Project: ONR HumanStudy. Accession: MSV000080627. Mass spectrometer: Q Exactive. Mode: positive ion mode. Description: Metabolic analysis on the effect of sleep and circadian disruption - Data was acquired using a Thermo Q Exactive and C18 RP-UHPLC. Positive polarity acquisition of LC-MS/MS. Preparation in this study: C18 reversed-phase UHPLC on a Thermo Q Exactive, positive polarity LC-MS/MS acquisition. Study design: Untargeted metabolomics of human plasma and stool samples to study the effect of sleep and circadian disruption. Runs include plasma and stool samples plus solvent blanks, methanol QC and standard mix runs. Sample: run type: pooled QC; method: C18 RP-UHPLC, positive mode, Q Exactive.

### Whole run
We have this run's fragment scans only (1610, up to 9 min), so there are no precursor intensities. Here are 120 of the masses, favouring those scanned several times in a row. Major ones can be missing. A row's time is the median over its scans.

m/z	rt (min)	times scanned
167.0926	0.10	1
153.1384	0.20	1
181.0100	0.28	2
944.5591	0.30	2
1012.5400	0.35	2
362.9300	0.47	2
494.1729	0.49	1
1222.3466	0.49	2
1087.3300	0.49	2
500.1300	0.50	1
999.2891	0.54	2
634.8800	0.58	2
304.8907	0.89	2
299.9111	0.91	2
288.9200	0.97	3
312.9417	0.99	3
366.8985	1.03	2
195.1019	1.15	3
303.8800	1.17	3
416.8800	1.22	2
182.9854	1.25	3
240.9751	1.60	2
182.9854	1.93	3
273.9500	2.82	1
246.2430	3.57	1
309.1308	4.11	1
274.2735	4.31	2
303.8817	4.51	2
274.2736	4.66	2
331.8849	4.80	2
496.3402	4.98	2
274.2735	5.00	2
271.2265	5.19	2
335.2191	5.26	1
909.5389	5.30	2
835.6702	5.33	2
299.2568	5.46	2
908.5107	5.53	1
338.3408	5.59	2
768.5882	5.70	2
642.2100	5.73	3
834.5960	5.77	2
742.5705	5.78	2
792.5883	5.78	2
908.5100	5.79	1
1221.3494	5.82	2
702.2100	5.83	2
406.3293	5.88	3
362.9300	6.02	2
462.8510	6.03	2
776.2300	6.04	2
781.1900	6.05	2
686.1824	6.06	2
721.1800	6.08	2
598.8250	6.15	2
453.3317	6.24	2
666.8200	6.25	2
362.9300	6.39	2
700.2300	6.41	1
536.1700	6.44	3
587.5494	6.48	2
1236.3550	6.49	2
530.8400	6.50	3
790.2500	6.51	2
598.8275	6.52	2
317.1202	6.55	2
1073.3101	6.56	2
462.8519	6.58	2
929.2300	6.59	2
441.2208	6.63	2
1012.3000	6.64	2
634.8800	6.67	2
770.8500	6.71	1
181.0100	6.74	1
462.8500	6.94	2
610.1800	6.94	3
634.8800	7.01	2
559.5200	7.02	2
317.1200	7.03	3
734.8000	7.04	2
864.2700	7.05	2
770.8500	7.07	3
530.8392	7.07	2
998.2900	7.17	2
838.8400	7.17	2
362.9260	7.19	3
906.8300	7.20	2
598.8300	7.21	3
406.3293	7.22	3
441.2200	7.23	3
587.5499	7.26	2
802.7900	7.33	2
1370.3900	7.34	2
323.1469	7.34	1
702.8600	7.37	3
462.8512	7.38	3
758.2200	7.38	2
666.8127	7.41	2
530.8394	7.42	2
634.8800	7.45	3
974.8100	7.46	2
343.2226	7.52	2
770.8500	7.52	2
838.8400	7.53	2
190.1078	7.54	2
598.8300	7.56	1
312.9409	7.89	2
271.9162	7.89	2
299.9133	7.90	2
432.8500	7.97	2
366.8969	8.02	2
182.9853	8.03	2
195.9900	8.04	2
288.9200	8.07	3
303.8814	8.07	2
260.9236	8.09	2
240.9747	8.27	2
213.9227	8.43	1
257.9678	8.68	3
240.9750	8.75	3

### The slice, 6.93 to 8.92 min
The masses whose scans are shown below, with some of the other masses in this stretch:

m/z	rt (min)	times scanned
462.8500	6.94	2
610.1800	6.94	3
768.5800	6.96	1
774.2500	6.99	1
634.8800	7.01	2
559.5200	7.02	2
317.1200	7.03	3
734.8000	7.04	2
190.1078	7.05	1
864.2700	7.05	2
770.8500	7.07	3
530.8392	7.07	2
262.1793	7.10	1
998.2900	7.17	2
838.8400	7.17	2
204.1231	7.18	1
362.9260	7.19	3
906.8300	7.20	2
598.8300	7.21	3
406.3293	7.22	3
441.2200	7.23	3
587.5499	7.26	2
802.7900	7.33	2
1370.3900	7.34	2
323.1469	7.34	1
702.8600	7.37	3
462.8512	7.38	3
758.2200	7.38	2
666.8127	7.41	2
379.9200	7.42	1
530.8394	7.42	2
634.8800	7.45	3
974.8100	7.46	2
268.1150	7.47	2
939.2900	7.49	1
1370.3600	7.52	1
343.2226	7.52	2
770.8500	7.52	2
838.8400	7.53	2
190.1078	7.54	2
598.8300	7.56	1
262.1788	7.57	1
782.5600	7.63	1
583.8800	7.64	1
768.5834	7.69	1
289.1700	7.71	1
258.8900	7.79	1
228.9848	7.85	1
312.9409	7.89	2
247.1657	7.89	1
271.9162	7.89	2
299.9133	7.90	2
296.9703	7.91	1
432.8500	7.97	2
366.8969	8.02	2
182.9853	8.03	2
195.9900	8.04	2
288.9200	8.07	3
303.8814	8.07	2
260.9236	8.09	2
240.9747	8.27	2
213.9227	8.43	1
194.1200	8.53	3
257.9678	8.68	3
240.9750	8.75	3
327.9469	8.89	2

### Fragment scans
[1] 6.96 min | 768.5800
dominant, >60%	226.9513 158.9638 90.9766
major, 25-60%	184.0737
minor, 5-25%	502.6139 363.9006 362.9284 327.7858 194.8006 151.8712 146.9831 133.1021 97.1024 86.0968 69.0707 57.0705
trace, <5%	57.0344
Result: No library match. No confident formula.

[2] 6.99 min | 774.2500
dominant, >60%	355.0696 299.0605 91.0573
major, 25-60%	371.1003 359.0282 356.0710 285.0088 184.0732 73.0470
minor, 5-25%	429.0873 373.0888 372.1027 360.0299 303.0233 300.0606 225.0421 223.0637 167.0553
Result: Likely siloxane background ion. Estimated probability 0.95.

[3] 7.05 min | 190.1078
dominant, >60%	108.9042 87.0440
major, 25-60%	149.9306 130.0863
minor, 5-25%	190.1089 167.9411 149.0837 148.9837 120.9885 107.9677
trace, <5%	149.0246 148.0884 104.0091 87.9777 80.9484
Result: Fragment formulas: 130.0863 C6H12NO2+, 87.0440 C4H7O2+. Ion formula C8H16NO4+; adduct and structure open. Much of the strong signal is not assigned to this ion.

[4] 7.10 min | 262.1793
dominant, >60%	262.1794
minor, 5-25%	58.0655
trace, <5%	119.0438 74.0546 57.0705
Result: Assigned ions: 58.0655 C3H8N+, 57.0705 C4H9+. Best ion formula, uncertain: C16H24NO2+. Estimated probability 0.89.

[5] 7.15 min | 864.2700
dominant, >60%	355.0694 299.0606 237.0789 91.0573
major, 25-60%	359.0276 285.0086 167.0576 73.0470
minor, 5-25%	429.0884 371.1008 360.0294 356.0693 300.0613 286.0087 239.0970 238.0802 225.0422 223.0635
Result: Likely siloxane background ion. Estimated probability 0.95.

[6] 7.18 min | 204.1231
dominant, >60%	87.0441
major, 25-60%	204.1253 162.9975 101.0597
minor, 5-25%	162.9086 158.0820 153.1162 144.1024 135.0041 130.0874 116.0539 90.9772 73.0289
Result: Fragment formulas: 101.0597 C5H9O2+, 87.0441 C4H7O2+. Best ion formula, uncertain: C9H18NO4+. Estimated probability 0.74.

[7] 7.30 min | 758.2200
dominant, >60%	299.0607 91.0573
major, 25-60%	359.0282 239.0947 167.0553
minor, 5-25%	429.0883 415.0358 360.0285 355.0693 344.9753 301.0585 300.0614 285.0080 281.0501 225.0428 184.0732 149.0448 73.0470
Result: Likely siloxane background ion. Estimated probability 0.95.

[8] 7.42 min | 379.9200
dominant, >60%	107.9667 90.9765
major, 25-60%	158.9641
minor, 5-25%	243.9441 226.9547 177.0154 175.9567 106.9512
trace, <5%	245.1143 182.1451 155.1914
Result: Likely inorganic or metal-containing ion. Estimated probability 0.80.

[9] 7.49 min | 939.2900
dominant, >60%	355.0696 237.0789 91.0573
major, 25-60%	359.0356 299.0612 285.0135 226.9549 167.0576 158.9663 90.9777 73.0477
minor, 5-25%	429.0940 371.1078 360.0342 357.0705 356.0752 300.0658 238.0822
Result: Likely siloxane background ion. Estimated probability 0.95.

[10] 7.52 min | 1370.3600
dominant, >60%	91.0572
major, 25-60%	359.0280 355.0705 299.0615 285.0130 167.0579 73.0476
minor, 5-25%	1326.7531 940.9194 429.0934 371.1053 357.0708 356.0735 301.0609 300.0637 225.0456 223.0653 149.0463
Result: Likely siloxane background ion. Estimated probability 0.95.

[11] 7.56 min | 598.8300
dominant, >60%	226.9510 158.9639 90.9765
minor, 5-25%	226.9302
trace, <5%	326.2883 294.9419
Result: Likely inorganic or metal-containing ion. Estimated probability 0.80.

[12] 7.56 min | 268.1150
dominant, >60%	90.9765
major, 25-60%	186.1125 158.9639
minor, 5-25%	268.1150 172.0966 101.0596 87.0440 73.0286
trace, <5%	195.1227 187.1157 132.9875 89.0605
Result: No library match. No confident formula.

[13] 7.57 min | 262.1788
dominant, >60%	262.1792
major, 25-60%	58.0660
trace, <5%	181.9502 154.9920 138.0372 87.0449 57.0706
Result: Ion formula C16H24NO2+; adduct and structure open. This scan alone may not settle the call. Estimated probability 0.91.

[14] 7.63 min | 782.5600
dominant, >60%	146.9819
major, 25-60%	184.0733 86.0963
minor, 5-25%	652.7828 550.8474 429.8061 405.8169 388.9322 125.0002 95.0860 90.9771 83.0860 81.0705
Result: Fragments: 146.9819 C2H5NaO4P+, 95.0860 C7H11+, 86.0963 C5H12N+, 83.0860 C6H11+, 81.0705 C6H9+. C42H82NNaO8P+; most likely C42H82NO8P as [M+Na]+. No structure assigned. Estimated probability 0.72.

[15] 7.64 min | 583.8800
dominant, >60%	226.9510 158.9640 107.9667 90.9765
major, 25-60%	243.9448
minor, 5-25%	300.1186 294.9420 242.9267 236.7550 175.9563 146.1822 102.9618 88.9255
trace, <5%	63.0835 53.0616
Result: Likely inorganic or metal-containing ion. Estimated probability 0.80.

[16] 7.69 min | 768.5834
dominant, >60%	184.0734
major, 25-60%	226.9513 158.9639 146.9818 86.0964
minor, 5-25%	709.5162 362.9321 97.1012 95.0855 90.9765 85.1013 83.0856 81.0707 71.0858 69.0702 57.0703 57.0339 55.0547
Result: Assigned product ions: 184.0734 C5H15NO4P+, 86.0964 C5H12N+, 57.0703 C4H9+. Probably PC O-36:4, C44H82NO7P, as [M+H]+. Estimated probability 0.76.

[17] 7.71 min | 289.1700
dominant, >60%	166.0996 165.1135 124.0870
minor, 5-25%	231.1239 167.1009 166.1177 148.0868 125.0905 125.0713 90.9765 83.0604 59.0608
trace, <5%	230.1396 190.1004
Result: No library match. No confident formula.

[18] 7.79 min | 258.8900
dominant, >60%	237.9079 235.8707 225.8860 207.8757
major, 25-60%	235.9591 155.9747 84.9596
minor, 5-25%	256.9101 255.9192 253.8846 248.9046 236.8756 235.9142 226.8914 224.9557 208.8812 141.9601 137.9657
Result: Likely inorganic or metal-containing ion. This scan alone may not settle the call. Estimated probability 0.78.

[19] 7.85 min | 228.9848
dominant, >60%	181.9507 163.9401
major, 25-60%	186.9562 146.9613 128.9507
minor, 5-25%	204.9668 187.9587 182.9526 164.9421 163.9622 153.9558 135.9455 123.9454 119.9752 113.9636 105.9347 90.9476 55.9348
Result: Likely inorganic or metal-containing ion. Estimated probability 0.80.

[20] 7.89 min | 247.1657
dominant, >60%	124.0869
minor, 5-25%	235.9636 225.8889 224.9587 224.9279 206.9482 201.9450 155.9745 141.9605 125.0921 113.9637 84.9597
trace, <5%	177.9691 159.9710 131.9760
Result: Best ion formula, uncertain: C12H19N6+. Estimated probability 0.86.

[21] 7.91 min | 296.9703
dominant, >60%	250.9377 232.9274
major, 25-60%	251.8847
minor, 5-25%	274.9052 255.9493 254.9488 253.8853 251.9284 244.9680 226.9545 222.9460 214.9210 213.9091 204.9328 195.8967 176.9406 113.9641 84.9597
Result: Likely inorganic or metal-containing ion. Estimated probability 0.80.

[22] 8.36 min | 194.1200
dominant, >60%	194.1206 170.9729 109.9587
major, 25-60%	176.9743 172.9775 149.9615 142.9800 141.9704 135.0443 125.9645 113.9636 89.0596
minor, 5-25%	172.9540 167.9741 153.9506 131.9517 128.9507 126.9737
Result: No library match. No confident formula.

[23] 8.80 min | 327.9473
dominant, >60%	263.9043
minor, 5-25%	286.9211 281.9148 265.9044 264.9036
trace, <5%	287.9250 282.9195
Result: Likely inorganic or metal-containing ion. Estimated probability 0.80.

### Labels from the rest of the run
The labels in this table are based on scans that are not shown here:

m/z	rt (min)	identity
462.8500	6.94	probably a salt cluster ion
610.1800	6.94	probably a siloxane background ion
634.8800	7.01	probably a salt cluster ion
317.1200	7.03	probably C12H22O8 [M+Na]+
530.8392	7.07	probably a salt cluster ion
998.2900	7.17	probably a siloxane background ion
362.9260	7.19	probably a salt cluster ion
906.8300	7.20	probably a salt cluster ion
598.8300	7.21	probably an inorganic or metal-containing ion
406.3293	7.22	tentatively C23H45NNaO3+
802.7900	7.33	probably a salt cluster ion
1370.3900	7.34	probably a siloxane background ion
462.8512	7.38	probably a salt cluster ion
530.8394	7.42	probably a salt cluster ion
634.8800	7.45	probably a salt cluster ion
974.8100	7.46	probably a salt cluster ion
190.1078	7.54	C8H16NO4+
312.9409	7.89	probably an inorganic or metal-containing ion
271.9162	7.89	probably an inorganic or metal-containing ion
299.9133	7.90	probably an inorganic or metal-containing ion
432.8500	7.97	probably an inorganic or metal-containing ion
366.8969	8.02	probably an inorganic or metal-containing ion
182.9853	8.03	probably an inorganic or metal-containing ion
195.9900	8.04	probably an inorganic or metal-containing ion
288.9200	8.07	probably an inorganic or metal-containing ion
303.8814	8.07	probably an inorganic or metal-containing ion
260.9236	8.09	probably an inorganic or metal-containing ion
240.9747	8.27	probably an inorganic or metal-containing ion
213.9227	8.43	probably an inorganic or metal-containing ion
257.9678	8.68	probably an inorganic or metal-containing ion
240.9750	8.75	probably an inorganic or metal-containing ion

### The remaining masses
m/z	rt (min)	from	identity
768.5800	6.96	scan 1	unassigned
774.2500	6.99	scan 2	probably a siloxane background ion
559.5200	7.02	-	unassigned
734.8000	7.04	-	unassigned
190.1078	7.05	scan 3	probably C8H16NO4+ (the spectrum may be mixed)
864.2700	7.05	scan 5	probably a siloxane background ion
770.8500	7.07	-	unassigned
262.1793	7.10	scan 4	tentatively C16H24NO2+
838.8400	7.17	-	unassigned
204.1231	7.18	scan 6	tentatively C9H18NO4+
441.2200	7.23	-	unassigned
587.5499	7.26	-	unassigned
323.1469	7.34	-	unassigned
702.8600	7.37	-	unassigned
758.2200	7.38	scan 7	probably a siloxane background ion
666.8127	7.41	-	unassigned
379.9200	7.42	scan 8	probably an inorganic or metal-containing ion
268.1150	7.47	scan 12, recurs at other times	unassigned (perhaps background, or a peak's tail)
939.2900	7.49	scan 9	probably a siloxane background ion
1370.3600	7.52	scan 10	probably a siloxane background ion
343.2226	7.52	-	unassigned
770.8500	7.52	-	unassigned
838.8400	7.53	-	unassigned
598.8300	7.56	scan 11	probably an inorganic or metal-containing ion
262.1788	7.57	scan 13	probably C16H24NO2+
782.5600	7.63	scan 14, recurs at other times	probably C42H82NO8P [M+Na]+ (perhaps background, or a peak's tail)
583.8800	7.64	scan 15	probably an inorganic or metal-containing ion
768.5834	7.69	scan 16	likely PC O-36:4, C44H82NO7P [M+H]+
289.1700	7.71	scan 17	unassigned
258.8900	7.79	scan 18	probably an inorganic or metal-containing ion
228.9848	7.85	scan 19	probably an inorganic or metal-containing ion
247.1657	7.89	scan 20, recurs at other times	tentatively C12H19N6+ (perhaps background, or a peak's tail)
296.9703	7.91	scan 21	probably an inorganic or metal-containing ion
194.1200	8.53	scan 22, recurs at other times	unassigned (perhaps background, or a peak's tail)
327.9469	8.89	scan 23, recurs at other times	probably an inorganic or metal-containing ion (perhaps background, or a peak's tail)